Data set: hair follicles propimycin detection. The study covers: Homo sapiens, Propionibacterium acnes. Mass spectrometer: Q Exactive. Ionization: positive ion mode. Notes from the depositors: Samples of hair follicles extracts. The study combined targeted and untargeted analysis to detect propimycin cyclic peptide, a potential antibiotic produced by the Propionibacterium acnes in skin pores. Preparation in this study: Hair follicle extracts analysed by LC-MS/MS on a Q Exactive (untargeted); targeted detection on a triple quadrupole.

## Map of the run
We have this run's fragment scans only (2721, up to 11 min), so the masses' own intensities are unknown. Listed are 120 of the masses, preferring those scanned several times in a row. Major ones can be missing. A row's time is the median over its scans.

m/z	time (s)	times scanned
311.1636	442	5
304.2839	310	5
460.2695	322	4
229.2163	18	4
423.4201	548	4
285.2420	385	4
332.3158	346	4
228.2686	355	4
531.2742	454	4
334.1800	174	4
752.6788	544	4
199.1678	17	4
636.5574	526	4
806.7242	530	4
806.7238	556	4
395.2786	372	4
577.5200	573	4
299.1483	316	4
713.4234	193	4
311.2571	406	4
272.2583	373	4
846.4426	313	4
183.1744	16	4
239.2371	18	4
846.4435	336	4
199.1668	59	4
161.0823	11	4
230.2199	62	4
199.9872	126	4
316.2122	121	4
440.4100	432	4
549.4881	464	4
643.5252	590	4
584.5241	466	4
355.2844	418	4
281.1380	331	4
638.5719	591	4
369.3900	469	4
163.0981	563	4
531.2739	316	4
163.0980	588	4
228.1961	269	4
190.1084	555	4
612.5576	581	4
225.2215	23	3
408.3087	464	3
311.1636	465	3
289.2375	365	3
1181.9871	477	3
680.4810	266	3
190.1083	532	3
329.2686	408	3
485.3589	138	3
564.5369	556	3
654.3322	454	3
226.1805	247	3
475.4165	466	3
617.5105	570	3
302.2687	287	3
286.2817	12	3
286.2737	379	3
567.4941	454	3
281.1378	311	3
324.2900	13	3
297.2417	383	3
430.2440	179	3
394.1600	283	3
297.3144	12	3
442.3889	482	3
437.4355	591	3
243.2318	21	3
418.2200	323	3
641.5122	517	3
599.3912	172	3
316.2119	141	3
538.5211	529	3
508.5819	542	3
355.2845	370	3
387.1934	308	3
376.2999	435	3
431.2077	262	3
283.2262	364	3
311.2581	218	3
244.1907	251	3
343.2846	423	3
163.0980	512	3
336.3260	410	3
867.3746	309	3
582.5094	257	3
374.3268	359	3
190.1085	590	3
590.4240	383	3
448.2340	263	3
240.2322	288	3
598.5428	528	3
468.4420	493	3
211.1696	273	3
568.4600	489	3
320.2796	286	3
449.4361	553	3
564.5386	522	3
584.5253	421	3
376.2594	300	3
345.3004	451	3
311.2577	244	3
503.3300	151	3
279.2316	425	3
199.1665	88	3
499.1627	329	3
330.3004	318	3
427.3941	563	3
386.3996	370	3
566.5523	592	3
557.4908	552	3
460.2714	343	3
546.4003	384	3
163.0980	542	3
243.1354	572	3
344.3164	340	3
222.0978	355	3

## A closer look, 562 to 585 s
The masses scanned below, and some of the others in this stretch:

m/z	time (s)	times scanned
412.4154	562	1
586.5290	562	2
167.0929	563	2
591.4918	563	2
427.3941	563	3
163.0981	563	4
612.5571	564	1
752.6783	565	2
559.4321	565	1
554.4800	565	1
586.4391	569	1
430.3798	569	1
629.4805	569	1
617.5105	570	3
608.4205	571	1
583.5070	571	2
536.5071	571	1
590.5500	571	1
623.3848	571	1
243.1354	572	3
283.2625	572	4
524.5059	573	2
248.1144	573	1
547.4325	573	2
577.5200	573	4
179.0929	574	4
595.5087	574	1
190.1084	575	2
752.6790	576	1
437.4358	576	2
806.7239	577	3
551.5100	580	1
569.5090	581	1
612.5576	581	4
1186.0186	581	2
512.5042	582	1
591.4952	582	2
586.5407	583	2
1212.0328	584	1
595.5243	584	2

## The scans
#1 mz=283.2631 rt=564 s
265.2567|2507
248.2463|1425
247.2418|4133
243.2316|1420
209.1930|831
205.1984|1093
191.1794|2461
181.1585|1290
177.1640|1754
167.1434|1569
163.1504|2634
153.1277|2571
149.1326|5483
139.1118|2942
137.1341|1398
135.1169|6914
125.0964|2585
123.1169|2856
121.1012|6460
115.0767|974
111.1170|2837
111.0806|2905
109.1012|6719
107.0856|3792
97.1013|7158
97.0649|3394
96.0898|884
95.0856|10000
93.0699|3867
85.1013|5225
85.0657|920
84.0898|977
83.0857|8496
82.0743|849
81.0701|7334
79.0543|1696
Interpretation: Level 3: C18H34O2 | [M+H]+ | FA 18:1 or isomer. Class: fatty acid.
Annotated peaks:
- 79.0543 C6H7+
- 81.0701 C6H9+
- 83.0857 C6H11+
- 85.0657 C5H9O+
- 85.1013 C6H13+
- 93.0699 C7H9+
- 95.0856 C7H11+
- 97.0649 C6H9O+
- 97.1013 C7H13+
- 107.0856 C8H11+
- 109.1012 C8H13+
- 111.0806 C7H11O+
- 111.1170 C8H15+
- 125.0964 C8H13O+
- 139.1118 C9H15O+
- 167.1434 C11H19O+
- 247.2418 C18H31+ (loss of 2 H2O)

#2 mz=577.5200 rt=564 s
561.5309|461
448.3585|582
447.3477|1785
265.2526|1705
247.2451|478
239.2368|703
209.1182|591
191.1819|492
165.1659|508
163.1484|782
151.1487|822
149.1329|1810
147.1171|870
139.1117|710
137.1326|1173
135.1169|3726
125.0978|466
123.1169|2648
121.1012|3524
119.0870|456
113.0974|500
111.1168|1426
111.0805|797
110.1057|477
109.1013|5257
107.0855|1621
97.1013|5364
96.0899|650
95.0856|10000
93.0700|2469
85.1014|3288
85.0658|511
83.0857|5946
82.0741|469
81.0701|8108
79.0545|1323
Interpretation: Ion formula C37H69O4+; adduct and structure open. (p = 1.00). Likely class: Glycerolipids.
Annotated peaks:
- 79.0545 C6H7+
- 81.0701 C6H9+
- 83.0857 C6H11+
- 85.1014 C6H13+
- 93.0700 C7H9+
- 95.0856 C7H11+
- 97.1013 C7H13+
- 107.0855 C8H11+
- 109.1013 C8H13+
- 111.0805 C7H11O+
- 111.1168 C8H15+
- 137.1326 C10H17+
- 139.1117 C9H15O+
- 147.1171 C11H15+
- 151.1487 C11H19+
- 163.1484 C12H19+
- 209.1182 C12H17O3+
- 239.2368 C16H31O+
- 265.2526 C18H33O+

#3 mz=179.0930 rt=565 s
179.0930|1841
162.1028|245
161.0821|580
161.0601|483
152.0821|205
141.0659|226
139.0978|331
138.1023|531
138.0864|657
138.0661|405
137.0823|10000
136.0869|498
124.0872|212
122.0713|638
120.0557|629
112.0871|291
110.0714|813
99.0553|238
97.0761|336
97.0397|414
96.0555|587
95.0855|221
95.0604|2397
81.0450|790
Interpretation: Ion formula C8H11N4O+; adduct and structure open. (p = 0.96).
Annotated peaks:
- 81.0450 C4H5N2+ (loss of C4H6N2O)
- 95.0604 C5H7N2+ (loss of C3H4N2O)
- 96.0555 C4H6N3+ (loss of C4H5NO)
- 97.0397 C4H5N2O+ (loss of C4H6N2)
- 110.0714 C5H8N3+ (loss of C3H3NO)
- 120.0557 C6H6N3+ (loss of C2H5NO)
- 122.0713 C6H8N3+ (loss of C2H3NO)
- 136.0869 C7H10N3+ (loss of HNCO)
- 137.0823 C6H9N4+ (loss of C2H2O)
- 138.0661 C6H8N3O+ (loss of C2H3N)
- 161.0821 C8H9N4+ (loss of H2O)
- 179.0930 C8H11N4O+ precursor

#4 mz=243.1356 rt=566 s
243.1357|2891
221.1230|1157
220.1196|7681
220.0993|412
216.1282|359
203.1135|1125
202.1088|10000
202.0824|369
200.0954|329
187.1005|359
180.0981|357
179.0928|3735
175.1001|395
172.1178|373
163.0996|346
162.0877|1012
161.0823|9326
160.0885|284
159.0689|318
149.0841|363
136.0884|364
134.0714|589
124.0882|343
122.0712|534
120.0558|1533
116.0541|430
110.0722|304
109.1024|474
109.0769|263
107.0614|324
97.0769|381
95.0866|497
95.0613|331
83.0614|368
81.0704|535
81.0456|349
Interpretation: Ion formula C12H15N6+; adduct and structure open. Another ion of the same compound would help confirm this. (p = 0.97).
Annotated peaks:
- 81.0704 C6H9+
- 95.0866 C7H11+
- 120.0558 C6H6N3+
- 122.0712 C6H8N3+
- 134.0714 C7H8N3+
- 161.0823 C8H9N4+ (loss of C4H6N2)
- 202.1088 C10H12N5+ (loss of C2H3N)
- 243.1357 C12H15N6+ precursor

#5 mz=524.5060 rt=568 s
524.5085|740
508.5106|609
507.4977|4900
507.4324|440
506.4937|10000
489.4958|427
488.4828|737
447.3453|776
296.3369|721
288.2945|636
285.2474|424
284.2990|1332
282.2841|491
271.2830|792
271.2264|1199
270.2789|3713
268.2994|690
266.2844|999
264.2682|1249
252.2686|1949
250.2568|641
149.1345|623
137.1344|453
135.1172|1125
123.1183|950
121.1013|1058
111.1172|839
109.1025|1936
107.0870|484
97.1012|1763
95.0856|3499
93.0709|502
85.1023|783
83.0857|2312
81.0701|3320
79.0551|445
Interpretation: Probably Cer 33:1;O2, C33H65NO3, as [M+H]+. A better scan would help confirm this. (p = 0.79).
Annotated peaks:
- 79.0551 C6H7+
- 81.0701 C6H9+
- 83.0857 C6H11+
- 93.0709 C7H9+
- 95.0856 C7H11+
- 97.1012 C7H13+
- 111.1172 C8H15+
- 252.2686 C17H34N+
- 264.2682 C18H34N+
- 266.2844 C18H36N+
- 268.2994 C18H38N+
- 270.2789 C17H36NO+
- 271.2264 C16H31O3+
- 488.4828 C33H62NO+ (loss of 2 H2O)
- 506.4937 C33H64NO2+ (loss of H2O)
- 524.5085 C33H66NO3+ precursor

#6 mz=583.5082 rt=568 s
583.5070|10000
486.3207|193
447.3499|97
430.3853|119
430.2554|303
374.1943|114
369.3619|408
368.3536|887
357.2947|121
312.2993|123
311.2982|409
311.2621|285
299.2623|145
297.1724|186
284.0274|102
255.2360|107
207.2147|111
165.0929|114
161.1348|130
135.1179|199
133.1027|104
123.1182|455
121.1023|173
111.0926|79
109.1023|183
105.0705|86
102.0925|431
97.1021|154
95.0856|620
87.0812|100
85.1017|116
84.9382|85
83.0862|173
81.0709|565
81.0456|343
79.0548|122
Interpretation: Fragments with one fitting formula: 111.0926 C6H11N2+, 105.0705 C8H9+, 97.1021 C7H13+, 95.0856 C7H11+, 87.0812 C5H11O+, 85.1017 C6H13+, 83.0862 C6H11+, 81.0456 C4H5N2+, 79.0548 C6H7+. No confident formula. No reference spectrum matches.

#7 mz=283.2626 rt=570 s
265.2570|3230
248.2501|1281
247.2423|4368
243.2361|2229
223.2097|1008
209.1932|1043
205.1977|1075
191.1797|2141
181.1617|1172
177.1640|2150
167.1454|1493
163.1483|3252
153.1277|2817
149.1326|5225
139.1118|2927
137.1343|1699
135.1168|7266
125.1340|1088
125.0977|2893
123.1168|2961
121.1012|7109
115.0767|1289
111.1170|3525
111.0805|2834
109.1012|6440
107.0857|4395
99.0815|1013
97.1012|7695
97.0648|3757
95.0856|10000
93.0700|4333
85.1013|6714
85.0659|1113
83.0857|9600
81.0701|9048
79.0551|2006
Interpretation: [M+H]+ of C18H34O2. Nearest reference: FA 18:1; the fit is partial. The chain is known only by its carbons and double bonds. Belongs to fatty acid.
Annotated peaks:
- 79.0551 C6H7+
- 81.0701 C6H9+
- 83.0857 C6H11+
- 85.1013 C6H13+
- 93.0700 C7H9+
- 95.0856 C7H11+
- 97.0648 C6H9O+
- 97.1012 C7H13+
- 107.0857 C8H11+
- 109.1012 C8H13+
- 111.0805 C7H11O+
- 111.1170 C8H15+
- 139.1118 C9H15O+
- 247.2423 C18H31+ (loss of 2 H2O)

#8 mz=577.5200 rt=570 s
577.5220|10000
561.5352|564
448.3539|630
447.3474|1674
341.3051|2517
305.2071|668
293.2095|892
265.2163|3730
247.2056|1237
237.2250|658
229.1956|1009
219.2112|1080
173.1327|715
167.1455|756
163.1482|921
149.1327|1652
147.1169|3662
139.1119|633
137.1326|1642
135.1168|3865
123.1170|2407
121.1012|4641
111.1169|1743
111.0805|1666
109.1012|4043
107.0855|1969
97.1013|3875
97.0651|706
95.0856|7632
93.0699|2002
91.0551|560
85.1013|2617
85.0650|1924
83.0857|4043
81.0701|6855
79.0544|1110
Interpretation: Ion formula C37H69O4+; adduct and structure open. (p = 1.00). Likely class: Glycerolipids.
Annotated peaks:
- 79.0544 C6H7+
- 81.0701 C6H9+
- 83.0857 C6H11+
- 85.0650 C5H9O+
- 85.1013 C6H13+
- 91.0551 C7H7+
- 93.0699 C7H9+
- 95.0856 C7H11+
- 97.0651 C6H9O+
- 97.1013 C7H13+
- 107.0855 C8H11+
- 109.1012 C8H13+
- 111.0805 C7H11O+
- 111.1169 C8H15+
- 137.1326 C10H17+
- 139.1119 C9H15O+
- 147.1169 C11H15+
- 163.1482 C12H19+
- 173.1327 C13H17+
- 219.2112 C16H27+
- 229.1956 C17H25+
- 247.2056 C17H27O+
- 265.2163 C17H29O2+
- 341.3051 C21H41O3+
- 577.5220 C37H69O4+ precursor

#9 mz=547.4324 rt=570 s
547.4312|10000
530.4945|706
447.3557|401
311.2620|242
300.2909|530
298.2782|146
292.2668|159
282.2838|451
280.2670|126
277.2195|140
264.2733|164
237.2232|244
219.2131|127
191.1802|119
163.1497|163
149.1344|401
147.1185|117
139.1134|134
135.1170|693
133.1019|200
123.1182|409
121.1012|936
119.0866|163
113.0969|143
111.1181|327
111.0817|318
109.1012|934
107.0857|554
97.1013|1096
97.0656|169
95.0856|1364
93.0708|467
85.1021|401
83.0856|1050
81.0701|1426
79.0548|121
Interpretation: Ion formula probably C32H60NaO5+.
Annotated peaks:
- 79.0548 C6H7+
- 81.0701 C6H9+
- 83.0856 C6H11+
- 85.1021 C6H13+
- 93.0708 C7H9+
- 95.0856 C7H11+
- 97.0656 C6H9O+
- 97.1013 C7H13+
- 107.0857 C8H11+
- 109.1012 C8H13+
- 113.0969 C7H13O+
- 119.0866 C9H11+
- 133.1019 C10H13+
- 191.1802 C14H23+
- 547.4312 C32H60NaO5+ precursor

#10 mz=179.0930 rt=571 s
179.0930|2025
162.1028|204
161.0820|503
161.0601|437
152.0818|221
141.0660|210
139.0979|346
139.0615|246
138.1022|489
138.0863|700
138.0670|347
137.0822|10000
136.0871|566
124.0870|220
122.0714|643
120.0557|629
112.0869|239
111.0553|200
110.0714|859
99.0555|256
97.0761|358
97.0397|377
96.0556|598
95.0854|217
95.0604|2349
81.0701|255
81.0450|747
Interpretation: Ion formula C8H11N4O+; adduct and structure open. (p = 0.96).
Annotated peaks:
- 81.0450 C4H5N2+ (loss of C4H6N2O)
- 95.0604 C5H7N2+ (loss of C3H4N2O)
- 96.0556 C4H6N3+ (loss of C4H5NO)
- 110.0714 C5H8N3+ (loss of C3H3NO)
- 120.0557 C6H6N3+ (loss of C2H5NO)
- 122.0714 C6H8N3+ (loss of C2H3NO)
- 136.0871 C7H10N3+ (loss of HNCO)
- 137.0822 C6H9N4+ (loss of C2H2O)
- 161.0820 C8H9N4+ (loss of H2O)
- 179.0930 C8H11N4O+ precursor

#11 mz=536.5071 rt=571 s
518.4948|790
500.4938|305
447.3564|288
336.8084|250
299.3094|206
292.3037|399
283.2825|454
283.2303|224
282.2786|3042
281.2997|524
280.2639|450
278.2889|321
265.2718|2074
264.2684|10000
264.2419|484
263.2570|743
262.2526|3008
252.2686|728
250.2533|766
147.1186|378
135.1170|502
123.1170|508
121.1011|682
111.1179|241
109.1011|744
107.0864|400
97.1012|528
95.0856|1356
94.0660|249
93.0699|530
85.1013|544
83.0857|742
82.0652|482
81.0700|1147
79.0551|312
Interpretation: Lipid Cer 34:2;O2 (C34H65NO3, [M+H]+); chains and positions are not fixed. (p = 0.95).
Annotated peaks:
- 81.0700 C6H9+
- 82.0652 C5H8N+
- 83.0857 C6H11+
- 85.1013 C6H13+
- 93.0699 C7H9+
- 95.0856 C7H11+
- 97.1012 C7H13+
- 109.1011 C8H13+
- 250.2533 C17H32N+
- 252.2686 C17H34N+
- 262.2526 C18H32N+
- 264.2684 C18H34N+
- 280.2639 C18H34NO+
- 282.2786 C18H36NO+
- 518.4948 C34H64NO2+ (loss of H2O)

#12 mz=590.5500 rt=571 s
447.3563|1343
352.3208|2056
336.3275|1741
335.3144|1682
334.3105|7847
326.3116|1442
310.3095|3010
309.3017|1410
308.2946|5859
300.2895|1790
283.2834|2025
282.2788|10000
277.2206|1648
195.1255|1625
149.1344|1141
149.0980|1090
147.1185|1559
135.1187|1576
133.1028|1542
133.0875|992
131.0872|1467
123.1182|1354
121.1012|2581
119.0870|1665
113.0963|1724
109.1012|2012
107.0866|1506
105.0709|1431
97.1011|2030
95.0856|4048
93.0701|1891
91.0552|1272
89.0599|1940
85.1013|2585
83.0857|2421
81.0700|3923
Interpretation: Ion formula probably C38H72NO3+. A better scan would help confirm this. (p = 0.73).
Annotated peaks:
- 81.0700 C6H9+
- 83.0857 C6H11+
- 85.1013 C6H13+
- 91.0552 C7H7+
- 93.0701 C7H9+
- 95.0856 C7H11+
- 97.1011 C7H13+
- 105.0709 C8H9+
- 109.1012 C8H13+
- 113.0963 C7H13O+
- 195.1255 C11H17NO2+•
- 282.2788 C18H36NO+
- 300.2895 C18H38NO2+
- 308.2946 C20H38NO+
- 310.3095 C20H40NO+
- 334.3105 C22H40NO+
- 336.3275 C22H42NO+
- 352.3208 C22H42NO2+

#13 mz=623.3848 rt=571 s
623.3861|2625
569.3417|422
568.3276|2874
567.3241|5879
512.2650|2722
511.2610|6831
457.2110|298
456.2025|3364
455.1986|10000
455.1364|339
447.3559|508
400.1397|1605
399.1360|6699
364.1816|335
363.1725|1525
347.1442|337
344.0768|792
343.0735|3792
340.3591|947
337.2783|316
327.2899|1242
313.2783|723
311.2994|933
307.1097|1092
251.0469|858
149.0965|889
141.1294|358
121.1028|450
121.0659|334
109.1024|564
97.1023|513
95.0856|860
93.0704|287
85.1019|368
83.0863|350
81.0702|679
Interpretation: Losses from the precursor: C4H8 to 567.3241. Fragments with one fitting formula: 149.0965 C10H13O+, 95.0856 C7H11+, 81.0702 C6H9+. Ranked ion formulas (unconfirmed): C40H51N2O4+, score 0.10. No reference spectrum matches.

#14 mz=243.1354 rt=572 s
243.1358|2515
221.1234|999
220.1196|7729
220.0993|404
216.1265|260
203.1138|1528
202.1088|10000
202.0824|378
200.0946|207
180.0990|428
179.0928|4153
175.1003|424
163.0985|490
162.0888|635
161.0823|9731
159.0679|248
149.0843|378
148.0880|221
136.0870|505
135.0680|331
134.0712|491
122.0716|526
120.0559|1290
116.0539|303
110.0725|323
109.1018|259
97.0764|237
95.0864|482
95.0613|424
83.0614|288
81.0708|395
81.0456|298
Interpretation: Ion formula C12H15N6+; adduct and structure open. Another ion of the same compound would help confirm this. (p = 0.97).
Annotated peaks:
- 95.0613 C5H7N2+
- 95.0864 C7H11+
- 120.0559 C6H6N3+
- 122.0716 C6H8N3+
- 134.0712 C7H8N3+
- 136.0870 C7H10N3+
- 161.0823 C8H9N4+ (loss of C4H6N2)
- 163.0985 C8H11N4+ (loss of C4H4N2)
- 202.1088 C10H12N5+ (loss of C2H3N)
- 243.1358 C12H15N6+ precursor

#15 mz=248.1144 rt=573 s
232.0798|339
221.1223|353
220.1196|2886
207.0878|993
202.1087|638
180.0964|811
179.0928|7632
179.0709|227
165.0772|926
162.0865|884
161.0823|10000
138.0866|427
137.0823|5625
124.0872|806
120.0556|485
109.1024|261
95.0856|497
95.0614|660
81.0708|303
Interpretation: Ion formula probably C11H14N5O2+. (p = 0.61).
Annotated peaks:
- 95.0856 C7H11+
- 120.0556 C6H6N3+
- 124.0872 C6H10N3+
- 137.0823 C6H9N4+
- 161.0823 C8H9N4+ (loss of C3H5NO2)
- 165.0772 C7H9N4O+ (loss of C4H5NO)
- 179.0928 C8H11N4O+ (loss of C3H3NO)
- 202.1087 C10H12N5+ (loss of CH2O2)
- 207.0878 C9H11N4O2+ (loss of C2H3N)
- 220.1196 C10H14N5O+ (loss of CO)

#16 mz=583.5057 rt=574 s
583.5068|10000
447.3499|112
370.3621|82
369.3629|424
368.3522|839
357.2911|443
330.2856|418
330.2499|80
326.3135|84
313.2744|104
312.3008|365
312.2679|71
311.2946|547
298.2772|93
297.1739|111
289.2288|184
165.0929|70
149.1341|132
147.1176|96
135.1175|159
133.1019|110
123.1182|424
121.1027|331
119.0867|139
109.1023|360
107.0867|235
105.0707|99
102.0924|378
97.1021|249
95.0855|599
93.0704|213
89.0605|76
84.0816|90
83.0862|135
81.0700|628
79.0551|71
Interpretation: Fragments with one fitting formula: 147.1176 C11H15+, 133.1019 C10H13+, 105.0707 C8H9+, 95.0855 C7H11+, 93.0704 C7H9+, 89.0605 C4H9O2+, 84.0816 C5H10N+, 83.0862 C6H11+, 81.0700 C6H9+, 79.0551 C6H7+. Ranked ion formulas (unconfirmed): C34H67N2O5+, score 0.15. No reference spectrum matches.

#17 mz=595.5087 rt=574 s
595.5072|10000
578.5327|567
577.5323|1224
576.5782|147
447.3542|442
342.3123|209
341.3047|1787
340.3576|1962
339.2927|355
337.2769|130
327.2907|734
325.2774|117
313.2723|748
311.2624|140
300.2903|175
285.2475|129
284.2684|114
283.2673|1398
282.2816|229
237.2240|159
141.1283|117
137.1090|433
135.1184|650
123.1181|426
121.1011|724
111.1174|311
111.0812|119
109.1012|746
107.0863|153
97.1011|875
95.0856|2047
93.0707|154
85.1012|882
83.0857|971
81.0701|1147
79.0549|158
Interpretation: Fragments with one fitting formula: 141.1283 C9H17O+, 111.1174 C8H15+, 111.0812 C7H11O+, 109.1012 C8H13+, 107.0863 C8H11+, 97.1011 C7H13+, 95.0856 C7H11+, 93.0707 C7H9+, 85.1012 C6H13+, 83.0857 C6H11+, 81.0701 C6H9+, 79.0549 C6H7+. No confident formula. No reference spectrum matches.

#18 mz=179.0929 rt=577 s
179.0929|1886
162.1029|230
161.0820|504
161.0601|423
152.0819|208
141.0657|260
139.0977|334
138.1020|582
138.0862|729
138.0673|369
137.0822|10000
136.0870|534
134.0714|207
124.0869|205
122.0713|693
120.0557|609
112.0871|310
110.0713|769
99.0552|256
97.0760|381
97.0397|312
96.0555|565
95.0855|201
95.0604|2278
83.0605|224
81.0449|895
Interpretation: Likely formula C8H10N4O ([M+H]+, ion C8H11N4O+). (p = 0.83).
Annotated peaks:
- 81.0449 C4H5N2+ (loss of C4H6N2O)
- 95.0604 C5H7N2+ (loss of C3H4N2O)
- 96.0555 C4H6N3+ (loss of C4H5NO)
- 110.0713 C5H8N3+ (loss of C3H3NO)
- 120.0557 C6H6N3+ (loss of C2H5NO)
- 122.0713 C6H8N3+ (loss of C2H3NO)
- 136.0870 C7H10N3+ (loss of HNCO)
- 137.0822 C6H9N4+ (loss of C2H2O)
- 161.0820 C8H9N4+ (loss of H2O)
- 179.0929 C8H11N4O+ precursor

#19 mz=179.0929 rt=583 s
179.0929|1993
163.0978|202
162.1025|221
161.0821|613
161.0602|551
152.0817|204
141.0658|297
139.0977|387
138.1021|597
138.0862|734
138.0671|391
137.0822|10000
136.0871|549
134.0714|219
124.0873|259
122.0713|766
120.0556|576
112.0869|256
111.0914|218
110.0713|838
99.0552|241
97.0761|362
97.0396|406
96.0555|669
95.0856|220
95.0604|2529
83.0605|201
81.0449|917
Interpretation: Likely formula C8H10N4O ([M+H]+, ion C8H11N4O+). (p = 0.83).
Annotated peaks:
- 81.0449 C4H5N2+ (loss of C4H6N2O)
- 95.0604 C5H7N2+ (loss of C3H4N2O)
- 96.0555 C4H6N3+ (loss of C4H5NO)
- 97.0396 C4H5N2O+ (loss of C4H6N2)
- 110.0713 C5H8N3+ (loss of C3H3NO)
- 120.0556 C6H6N3+ (loss of C2H5NO)
- 122.0713 C6H8N3+ (loss of C2H3NO)
- 136.0871 C7H10N3+ (loss of HNCO)
- 137.0822 C6H9N4+ (loss of C2H2O)
- 161.0821 C8H9N4+ (loss of H2O)
- 179.0929 C8H11N4O+ precursor

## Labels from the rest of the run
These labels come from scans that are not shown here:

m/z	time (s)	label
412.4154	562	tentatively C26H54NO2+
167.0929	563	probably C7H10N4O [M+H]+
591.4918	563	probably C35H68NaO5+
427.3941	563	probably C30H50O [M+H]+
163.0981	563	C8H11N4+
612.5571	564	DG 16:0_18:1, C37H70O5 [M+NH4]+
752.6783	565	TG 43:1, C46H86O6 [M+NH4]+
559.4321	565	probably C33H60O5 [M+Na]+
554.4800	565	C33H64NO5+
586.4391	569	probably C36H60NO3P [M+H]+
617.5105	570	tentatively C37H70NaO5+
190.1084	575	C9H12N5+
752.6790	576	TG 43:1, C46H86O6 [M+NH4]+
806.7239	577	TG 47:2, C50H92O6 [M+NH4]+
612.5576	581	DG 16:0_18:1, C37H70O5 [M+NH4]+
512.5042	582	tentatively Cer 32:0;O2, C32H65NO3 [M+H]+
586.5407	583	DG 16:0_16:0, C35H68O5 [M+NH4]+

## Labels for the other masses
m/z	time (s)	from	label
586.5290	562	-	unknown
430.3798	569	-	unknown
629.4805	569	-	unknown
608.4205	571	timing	probably [M+Na]+ of the molecule that gives 586.4391 (C36H60NO3P)
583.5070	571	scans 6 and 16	unknown
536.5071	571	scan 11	Cer 34:2;O2, C34H65NO3 [M+H]+
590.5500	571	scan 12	tentatively C38H72NO3+
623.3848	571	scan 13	unknown
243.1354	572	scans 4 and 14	probably C12H15N6+
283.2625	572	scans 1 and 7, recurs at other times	tentatively FA 18:1 or an isomer, C18H34O2 [M+H]+ (perhaps background, or a peak's tail)
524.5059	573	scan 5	likely Cer 33:1;O2, C33H65NO3 [M+H]+
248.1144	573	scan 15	tentatively C11H14N5O2+
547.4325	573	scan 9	tentatively C32H60NaO5+
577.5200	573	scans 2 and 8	C37H69O4+
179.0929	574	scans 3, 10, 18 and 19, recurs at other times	probably C8H10N4O [M+H]+ (perhaps background, or a peak's tail)
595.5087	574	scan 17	unknown
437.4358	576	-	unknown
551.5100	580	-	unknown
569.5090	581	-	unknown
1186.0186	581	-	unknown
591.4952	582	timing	probably [M+Na]+ of the molecule that gives 586.5407 (DG 16:0_16:0)
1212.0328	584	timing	probably [2M+Na]+ of the molecule that gives 612.5576 (DG 16:0_18:1)
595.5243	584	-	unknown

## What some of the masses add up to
- At 569 s, 2 masses probably come from one molecule, C36H60NO3P: 586.4391 [M+H]+ and 608.4205 [M+Na]+.
- At 581 s, 2 masses probably come from one molecule, DG 16:0_18:1 (C37H70O5): 612.5576 [M+NH4]+ and 1212.0328 [2M+Na]+.
- At 583 s, 2 masses probably come from one molecule, DG 16:0_16:0 (C35H68O5): 586.5407 [M+NH4]+ and 591.4952 [M+Na]+.